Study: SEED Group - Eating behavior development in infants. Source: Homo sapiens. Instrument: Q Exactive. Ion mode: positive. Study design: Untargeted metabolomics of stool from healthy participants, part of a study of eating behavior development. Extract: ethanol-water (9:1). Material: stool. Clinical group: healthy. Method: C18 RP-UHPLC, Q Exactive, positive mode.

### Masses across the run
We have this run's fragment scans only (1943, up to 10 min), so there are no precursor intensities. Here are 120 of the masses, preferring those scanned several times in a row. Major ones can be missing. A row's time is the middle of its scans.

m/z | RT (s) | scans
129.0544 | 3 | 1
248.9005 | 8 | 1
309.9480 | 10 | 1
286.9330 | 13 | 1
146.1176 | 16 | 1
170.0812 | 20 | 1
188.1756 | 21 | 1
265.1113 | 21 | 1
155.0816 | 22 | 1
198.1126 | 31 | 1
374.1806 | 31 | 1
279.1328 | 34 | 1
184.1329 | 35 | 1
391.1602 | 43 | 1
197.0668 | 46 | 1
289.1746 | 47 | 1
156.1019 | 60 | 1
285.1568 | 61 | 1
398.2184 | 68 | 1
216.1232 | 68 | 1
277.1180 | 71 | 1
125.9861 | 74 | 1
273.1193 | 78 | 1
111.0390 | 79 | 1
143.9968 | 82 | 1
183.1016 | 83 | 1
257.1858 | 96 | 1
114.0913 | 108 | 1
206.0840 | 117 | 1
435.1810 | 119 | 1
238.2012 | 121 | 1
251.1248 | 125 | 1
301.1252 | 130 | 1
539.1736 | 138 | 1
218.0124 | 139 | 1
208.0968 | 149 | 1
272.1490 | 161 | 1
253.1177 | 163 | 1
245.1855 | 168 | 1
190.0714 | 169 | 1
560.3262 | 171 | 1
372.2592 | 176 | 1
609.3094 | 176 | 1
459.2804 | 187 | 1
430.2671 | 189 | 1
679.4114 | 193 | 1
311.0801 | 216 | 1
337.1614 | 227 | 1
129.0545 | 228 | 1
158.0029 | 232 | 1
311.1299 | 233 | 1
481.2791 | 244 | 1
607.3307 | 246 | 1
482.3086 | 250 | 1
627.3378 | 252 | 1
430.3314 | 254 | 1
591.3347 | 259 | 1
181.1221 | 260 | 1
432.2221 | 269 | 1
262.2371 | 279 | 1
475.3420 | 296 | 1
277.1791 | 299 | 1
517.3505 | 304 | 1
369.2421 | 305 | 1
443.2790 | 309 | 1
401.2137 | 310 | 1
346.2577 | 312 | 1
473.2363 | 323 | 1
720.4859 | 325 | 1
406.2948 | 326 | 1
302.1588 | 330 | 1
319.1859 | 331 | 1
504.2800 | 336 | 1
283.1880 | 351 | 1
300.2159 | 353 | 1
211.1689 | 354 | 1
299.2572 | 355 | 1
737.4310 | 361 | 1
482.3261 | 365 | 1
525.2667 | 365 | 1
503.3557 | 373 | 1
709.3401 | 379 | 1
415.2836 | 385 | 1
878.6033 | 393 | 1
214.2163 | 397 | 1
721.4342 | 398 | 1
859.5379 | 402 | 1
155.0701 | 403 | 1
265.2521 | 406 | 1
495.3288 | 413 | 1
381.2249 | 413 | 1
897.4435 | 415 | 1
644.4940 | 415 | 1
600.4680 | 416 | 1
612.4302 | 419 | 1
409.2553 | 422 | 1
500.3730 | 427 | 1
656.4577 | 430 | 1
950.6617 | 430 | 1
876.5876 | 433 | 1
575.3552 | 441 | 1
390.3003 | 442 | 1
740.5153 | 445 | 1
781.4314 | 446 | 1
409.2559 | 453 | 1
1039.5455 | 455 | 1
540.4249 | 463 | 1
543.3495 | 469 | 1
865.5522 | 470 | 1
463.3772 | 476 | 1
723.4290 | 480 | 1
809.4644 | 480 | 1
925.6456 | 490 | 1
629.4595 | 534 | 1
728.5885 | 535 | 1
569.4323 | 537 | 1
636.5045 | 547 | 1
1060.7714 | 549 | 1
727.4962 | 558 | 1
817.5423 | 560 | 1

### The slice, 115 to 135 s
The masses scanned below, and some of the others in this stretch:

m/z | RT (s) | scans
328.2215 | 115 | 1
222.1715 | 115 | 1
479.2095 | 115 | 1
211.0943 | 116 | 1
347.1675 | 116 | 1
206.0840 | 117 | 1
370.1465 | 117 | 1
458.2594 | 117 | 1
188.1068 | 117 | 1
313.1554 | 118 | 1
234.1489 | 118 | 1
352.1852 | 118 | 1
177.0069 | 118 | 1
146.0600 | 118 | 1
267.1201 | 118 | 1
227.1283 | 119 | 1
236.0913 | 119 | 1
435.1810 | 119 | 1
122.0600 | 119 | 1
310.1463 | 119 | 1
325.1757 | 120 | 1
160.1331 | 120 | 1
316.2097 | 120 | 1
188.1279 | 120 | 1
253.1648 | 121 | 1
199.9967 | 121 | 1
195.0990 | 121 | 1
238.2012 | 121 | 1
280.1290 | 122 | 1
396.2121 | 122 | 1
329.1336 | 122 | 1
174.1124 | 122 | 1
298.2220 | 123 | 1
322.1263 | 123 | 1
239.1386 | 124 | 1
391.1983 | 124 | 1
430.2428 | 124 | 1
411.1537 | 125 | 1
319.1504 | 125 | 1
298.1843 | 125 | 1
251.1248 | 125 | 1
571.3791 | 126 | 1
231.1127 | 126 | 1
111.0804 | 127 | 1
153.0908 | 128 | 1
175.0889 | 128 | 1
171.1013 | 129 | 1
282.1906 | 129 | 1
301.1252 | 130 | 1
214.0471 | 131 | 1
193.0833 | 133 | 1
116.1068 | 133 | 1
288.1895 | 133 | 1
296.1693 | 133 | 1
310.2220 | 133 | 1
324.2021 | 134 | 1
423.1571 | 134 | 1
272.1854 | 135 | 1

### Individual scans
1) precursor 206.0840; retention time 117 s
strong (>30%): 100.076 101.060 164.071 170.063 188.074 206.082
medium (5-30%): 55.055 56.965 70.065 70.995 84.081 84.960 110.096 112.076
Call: Best ion formula, uncertain: C8H16NO3S+. This spectrum alone may not be enough to confirm it.

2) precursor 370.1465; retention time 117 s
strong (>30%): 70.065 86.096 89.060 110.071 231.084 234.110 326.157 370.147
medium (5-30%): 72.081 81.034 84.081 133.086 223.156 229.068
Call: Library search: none. Formula: undetermined. Precursor loses CO2 to 326.157. Low-mass fragments fit 110.071 C5H8N3+, 89.060 C4H9O2+, 86.096 C5H12N+, 84.081 C5H10N+, 70.065 C4H8N+. Often a marker: 110.071 (histidine immonium), 89.060 (polyethylene glycol unit), 86.096 (leucine or isoleucine immonium); isomers are possible.

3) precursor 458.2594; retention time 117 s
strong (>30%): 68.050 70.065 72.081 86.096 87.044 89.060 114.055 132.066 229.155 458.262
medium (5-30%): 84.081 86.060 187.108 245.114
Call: Likely formula C19H39NO11 ([M+H]+, ion C19H40NO11+). Class: Carboxylic acids and derivatives. A better scan would help confirm this.

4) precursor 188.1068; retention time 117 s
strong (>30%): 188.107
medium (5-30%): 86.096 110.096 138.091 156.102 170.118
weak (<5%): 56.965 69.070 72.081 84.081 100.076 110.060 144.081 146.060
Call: Assigned ions: 146.060 C9H8NO+, 138.091 C8H12NO+, 110.060 C6H8NO+, 100.076 C5H10NO+, 84.081 C5H10N+, 72.081 C4H10N+. Likely formula C12H13NO ([M+H]+, ion C12H14NO+).

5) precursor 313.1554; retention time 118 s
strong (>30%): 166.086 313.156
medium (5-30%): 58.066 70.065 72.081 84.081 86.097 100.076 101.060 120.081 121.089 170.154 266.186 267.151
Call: Best ion formula, uncertain: C18H21N2O3+. A better scan would help confirm this.

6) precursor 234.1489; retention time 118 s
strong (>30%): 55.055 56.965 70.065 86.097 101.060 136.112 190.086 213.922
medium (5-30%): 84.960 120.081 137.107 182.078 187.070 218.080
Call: Assigned ions: 190.086 C11H12NO2+, 136.112 C9H14N+, 101.060 C5H9O2+, 70.065 C4H8N+. Composition C14H20NO2+; not identified further.

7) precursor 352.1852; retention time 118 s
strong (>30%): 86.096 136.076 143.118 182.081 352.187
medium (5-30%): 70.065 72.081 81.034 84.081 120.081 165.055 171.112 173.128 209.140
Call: Assigned ions: 143.118 C7H15N2O+, 86.096 C5H12N+. Likely formula C17H25N3O5 ([M+H]+, ion C17H26N3O5+).
Possible structures for C17H25N3O5 [M+H]+ (probability): Gly-Leu-Tyr, CC(C)CC(NC(=O)CN)C(=O)NC(Cc1ccc(O)cc1)C(=O)O (7%); Gly-Ile-Tyr, CCC(C)C(NC(=O)CN)C(=O)NC(Cc1ccc(O)cc1)C(=O)O (6%); Ile-Gly-Tyr, CCC(C)C(N)C(=O)NCC(=O)NC(Cc1ccc(O)cc1)C(=O)O (6%); Leu-Gly-Tyr, CC(C)CC(N)C(=O)NCC(=O)NC(Cc1ccc(O)cc1)C(=O)O (5%); none of these (76%)

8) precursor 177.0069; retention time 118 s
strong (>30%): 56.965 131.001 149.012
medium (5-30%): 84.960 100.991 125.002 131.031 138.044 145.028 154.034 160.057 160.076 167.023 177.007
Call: Probably not a sample metabolite as such: calcium adduct ion, CaC4H9O5+.

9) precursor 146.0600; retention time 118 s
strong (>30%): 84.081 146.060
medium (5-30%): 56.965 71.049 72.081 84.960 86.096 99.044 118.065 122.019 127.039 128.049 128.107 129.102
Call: Fragment formulas: 128.049 C9H6N+, 118.065 C8H8N+. Best ion formula, uncertain: C9H8NO+.

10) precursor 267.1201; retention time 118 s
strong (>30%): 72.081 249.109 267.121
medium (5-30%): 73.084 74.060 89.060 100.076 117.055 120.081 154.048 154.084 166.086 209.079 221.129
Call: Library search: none. Formula: undetermined. Precursor loses H2O to 249.109. Low-mass fragments fit 120.081 C8H10N+, 117.055 C5H9O3+, 89.060 C4H9O2+, 74.060 C3H8NO+, 72.081 C4H10N+. Often a marker: 120.081 (phenylalanine immonium), 89.060 (polyethylene glycol unit); isomers are possible.

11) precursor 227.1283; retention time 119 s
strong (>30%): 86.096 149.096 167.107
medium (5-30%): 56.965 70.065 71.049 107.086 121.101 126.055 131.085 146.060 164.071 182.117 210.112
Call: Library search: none. Formula: undetermined. Precursor loses C2H4O2 to 167.107. Low-mass fragments fit 149.096 C10H13O+, 107.086 C8H11+, 86.096 C5H12N+, 71.049 C4H7O+, 70.065 C4H8N+. Often a marker: 86.096 (leucine or isoleucine immonium); isomers are possible.

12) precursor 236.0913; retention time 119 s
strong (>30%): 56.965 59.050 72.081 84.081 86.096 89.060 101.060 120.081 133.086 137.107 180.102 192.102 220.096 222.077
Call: Likely formula C12H13NO4 ([M+H]+, ion C12H14NO4+).
Possible structures (probability): 3-ketocarbofuran, CNC(=O)Oc1cccc2c1OC(C)(C)C2=O as [M+H]+ (21%); dmnq, COC1=C(OC)C(=O)c2ccccc2C1=O as [M+NH4]+ (3%); none of these (76%)

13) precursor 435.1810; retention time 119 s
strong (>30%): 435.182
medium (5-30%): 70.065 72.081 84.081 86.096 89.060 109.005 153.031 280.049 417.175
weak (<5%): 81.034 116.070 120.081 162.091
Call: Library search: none. Formula: undetermined. Low-mass fragments fit 89.060 C4H9O2+, 86.096 C5H12N+, 84.081 C5H10N+, 72.081 C4H10N+, 70.065 C4H8N+. Often a marker: 89.060 (polyethylene glycol unit), 86.096 (leucine or isoleucine immonium), 84.081 (lysine or pipecolate immonium); isomers are possible.

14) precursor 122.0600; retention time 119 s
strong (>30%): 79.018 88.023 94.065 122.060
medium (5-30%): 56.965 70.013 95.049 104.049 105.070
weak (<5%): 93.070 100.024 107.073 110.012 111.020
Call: Composition C7H8NO+; not identified further. This ion alone may not settle the call.

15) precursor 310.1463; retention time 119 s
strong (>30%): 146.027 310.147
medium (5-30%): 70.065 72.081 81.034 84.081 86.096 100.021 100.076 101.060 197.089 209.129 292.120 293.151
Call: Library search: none. Tentative formulas, best first: C16H24NO3S+, score 0.22. Low-mass fragments fit 86.096 C5H12N+, 84.081 C5H10N+, 81.034 C5H5O+, 72.081 C4H10N+, 70.065 C4H8N+.

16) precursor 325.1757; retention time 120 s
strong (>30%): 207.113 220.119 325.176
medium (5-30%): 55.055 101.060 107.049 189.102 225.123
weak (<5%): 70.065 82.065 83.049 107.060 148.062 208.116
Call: Best ion formula, uncertain: C16H25N2O5+. A better scan would help confirm this.

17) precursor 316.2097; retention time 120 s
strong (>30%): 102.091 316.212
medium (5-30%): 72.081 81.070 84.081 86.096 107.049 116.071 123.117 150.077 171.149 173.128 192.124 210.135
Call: Best ion formula, uncertain: C16H30NO5+. A better scan would help confirm this.
Possible structures for C16H29NO5 [M+H]+ (probability): COC(=O)CCC(=O)OCCN1C(C)(C)CC(O)CC1(C)C (31%); C=C(CC(=O)OC)OOCCN1C(C)(C)CC(O)CC1(C)C (4%); none of these (65%)

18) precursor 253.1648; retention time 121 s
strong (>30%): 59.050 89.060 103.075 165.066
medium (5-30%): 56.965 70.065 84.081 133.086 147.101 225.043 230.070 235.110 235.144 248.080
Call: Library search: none. Formula: undetermined. Low-mass fragments fit 89.060 C4H9O2+, 84.081 C5H10N+, 70.065 C4H8N+, 59.050 C3H7O+. Often a marker: 89.060 (polyethylene glycol unit), 84.081 (lysine or pipecolate immonium), 70.065 (proline immonium); isomers are possible.

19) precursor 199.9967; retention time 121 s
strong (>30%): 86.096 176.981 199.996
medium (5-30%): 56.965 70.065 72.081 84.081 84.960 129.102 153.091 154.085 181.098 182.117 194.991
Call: Best ion formula, uncertain: C10H2NO4+. Possibly formed in the source. Some main peaks are unassigned, so the spectrum may be mixed.

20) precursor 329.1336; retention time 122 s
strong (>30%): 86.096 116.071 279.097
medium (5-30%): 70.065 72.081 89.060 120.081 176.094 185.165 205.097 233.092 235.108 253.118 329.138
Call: Assigned ions: 279.097 C13H15N2O5+, 116.071 C5H10NO2+, 86.096 C5H12N+. Likely formula C14H20N2O7 ([M+H]+, ion C14H21N2O7+). Class: Carboxylic acids and derivatives.
Possible structures for C14H20N2O7 [M+H]+ (probability): COC1=C(NC(C(=O)O)C(C)O)C=C(CO)CC1=NCC(=O)O (in silico) (10%); CC=C(NC1=C(OC)C(=NCC(=O)O)CC(O)(CO)C1)C(=O)O (8%); none of these (82%)

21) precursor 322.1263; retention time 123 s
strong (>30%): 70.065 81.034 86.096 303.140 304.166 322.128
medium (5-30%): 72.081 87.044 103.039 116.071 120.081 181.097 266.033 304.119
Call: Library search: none. Formula: undetermined. Low-mass fragments fit 87.044 C4H7O2+, 86.096 C5H12N+, 81.034 C5H5O+, 72.081 C4H10N+, 70.065 C4H8N+. Often a marker: 86.096 (leucine or isoleucine immonium), 70.065 (proline immonium); isomers are possible.

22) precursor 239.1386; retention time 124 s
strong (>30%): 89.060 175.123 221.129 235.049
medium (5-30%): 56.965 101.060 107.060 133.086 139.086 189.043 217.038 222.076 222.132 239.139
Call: Fragment formulas: 221.129 C12H17N2O2+, 175.123 C11H15N2+. Likely formula C12H18N2O3 ([M+H]+, ion C12H19N2O3+). Class: Carboxylic acids and derivatives.

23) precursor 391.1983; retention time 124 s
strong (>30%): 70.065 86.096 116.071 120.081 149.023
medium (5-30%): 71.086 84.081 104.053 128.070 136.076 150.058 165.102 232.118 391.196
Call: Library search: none. Tentative formulas, best first: C19H27N4O5+, score 0.09. Low-mass fragments fit 136.076 C8H10NO+, 120.081 C8H10N+, 116.071 C5H10NO2+, 86.096 C5H12N+, 70.065 C4H8N+. Often a marker: 136.076 (tyrosine immonium), 120.081 (phenylalanine immonium), 86.096 (leucine or isoleucine immonium); isomers are possible.

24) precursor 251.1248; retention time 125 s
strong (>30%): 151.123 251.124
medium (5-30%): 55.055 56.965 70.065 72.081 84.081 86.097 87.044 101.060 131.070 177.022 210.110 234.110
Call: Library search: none. Formula: undetermined. Low-mass fragments fit 101.060 C5H9O2+, 86.097 C5H12N+, 84.081 C5H10N+, 72.081 C4H10N+, 70.065 C4H8N+. Often a marker: 86.097 (leucine or isoleucine immonium), 84.081 (lysine or pipecolate immonium), 70.065 (proline immonium); isomers are possible.

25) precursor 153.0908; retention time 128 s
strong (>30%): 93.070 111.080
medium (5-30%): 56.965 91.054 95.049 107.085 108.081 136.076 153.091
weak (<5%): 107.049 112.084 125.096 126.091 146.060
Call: Fragments: 125.096 C8H13O+, 111.080 C7H11O+, 107.085 C8H11+, 95.049 C6H7O+, 93.070 C7H9+, 91.054 C7H7+. Composition C9H13O2+; not identified further.

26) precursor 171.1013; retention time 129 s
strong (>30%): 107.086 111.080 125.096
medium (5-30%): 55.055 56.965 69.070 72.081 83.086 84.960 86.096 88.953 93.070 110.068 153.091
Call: Fragment formulas: 125.096 C8H13O+, 111.080 C7H11O+. Likely formula C9H14O3 ([M+H]+, ion C9H15O3+).

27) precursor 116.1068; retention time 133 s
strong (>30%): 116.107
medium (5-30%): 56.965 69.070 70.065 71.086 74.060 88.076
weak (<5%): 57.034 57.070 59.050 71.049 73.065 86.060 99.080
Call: Assigned product ions: 99.080 C6H11O+, 88.076 C4H10NO+, 74.060 C3H8NO+, 71.086 C5H11+, 70.065 C4H8N+, 69.070 C5H9+. Composition C6H14NO+; not identified further. Class: Fatty Acyls.

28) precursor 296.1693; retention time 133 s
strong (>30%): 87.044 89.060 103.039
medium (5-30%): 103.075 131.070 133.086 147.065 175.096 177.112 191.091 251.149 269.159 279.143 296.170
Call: Assigned ions: 279.143 C12H23O7+, 133.086 C6H13O3+, 131.070 C6H11O3+, 103.039 C4H7O3+, 89.060 C4H9O2+, 87.044 C4H7O2+. Composition C12H26NO7+; not identified further.

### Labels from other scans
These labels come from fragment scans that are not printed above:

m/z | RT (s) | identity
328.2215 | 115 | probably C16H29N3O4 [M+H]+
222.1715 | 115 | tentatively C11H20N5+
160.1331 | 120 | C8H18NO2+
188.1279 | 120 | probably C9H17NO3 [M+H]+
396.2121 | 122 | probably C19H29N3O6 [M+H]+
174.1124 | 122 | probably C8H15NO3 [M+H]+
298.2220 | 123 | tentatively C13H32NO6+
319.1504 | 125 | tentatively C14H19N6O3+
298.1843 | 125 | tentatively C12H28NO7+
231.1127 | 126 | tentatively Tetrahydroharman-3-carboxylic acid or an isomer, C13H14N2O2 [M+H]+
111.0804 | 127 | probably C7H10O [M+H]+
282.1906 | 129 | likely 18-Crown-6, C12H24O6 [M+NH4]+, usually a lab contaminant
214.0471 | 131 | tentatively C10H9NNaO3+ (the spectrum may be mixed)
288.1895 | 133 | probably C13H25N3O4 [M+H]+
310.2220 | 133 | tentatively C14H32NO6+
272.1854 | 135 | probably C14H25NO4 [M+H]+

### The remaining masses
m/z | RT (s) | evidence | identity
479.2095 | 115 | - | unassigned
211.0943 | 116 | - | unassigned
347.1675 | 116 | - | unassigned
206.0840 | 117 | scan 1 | tentatively C8H16NO3S+
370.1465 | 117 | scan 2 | unassigned
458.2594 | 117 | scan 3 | probably C19H39NO11 [M+H]+
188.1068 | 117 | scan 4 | probably C12H13NO [M+H]+
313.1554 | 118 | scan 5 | tentatively C18H21N2O3+
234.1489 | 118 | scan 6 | C14H20NO2+
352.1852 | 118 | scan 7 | probably C17H25N3O5 [M+H]+
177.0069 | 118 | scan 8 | probably a calcium adduct ion
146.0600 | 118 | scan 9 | tentatively C9H8NO+
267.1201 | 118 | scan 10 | unassigned
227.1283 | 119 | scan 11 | unassigned
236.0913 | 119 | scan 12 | probably C12H13NO4 [M+H]+
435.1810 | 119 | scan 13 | unassigned
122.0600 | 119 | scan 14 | probably C7H8NO+
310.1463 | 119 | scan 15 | unassigned
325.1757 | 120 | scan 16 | tentatively C16H25N2O5+
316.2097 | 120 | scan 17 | tentatively C16H30NO5+
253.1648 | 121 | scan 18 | unassigned
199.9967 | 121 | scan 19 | tentatively C10H2NO4+ (the spectrum may be mixed)
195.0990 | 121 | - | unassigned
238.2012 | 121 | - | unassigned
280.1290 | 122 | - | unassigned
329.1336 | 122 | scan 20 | probably C14H20N2O7 [M+H]+
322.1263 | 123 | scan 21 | unassigned
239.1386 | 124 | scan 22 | probably C12H18N2O3 [M+H]+
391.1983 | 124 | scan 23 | unassigned
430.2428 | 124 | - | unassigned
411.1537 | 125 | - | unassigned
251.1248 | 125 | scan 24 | unassigned
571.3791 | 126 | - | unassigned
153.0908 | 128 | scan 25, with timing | probably [M+H-H2O]+ of the molecule that gives 171.1013 (C9H14O3)
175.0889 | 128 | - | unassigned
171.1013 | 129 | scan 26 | probably C9H14O3 [M+H]+
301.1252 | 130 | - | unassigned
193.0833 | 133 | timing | probably [M+Na]+ of the molecule that gives 171.1013 (C9H14O3)
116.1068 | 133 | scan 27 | C6H14NO+
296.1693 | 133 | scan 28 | C12H26NO7+
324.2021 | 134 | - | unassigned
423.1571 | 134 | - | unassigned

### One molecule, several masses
- At 129 s, 3 masses probably come from one molecule, C9H14O3: 171.1013 [M+H]+, 193.0833 [M+Na]+ and 153.0908 [M+H-H2O]+.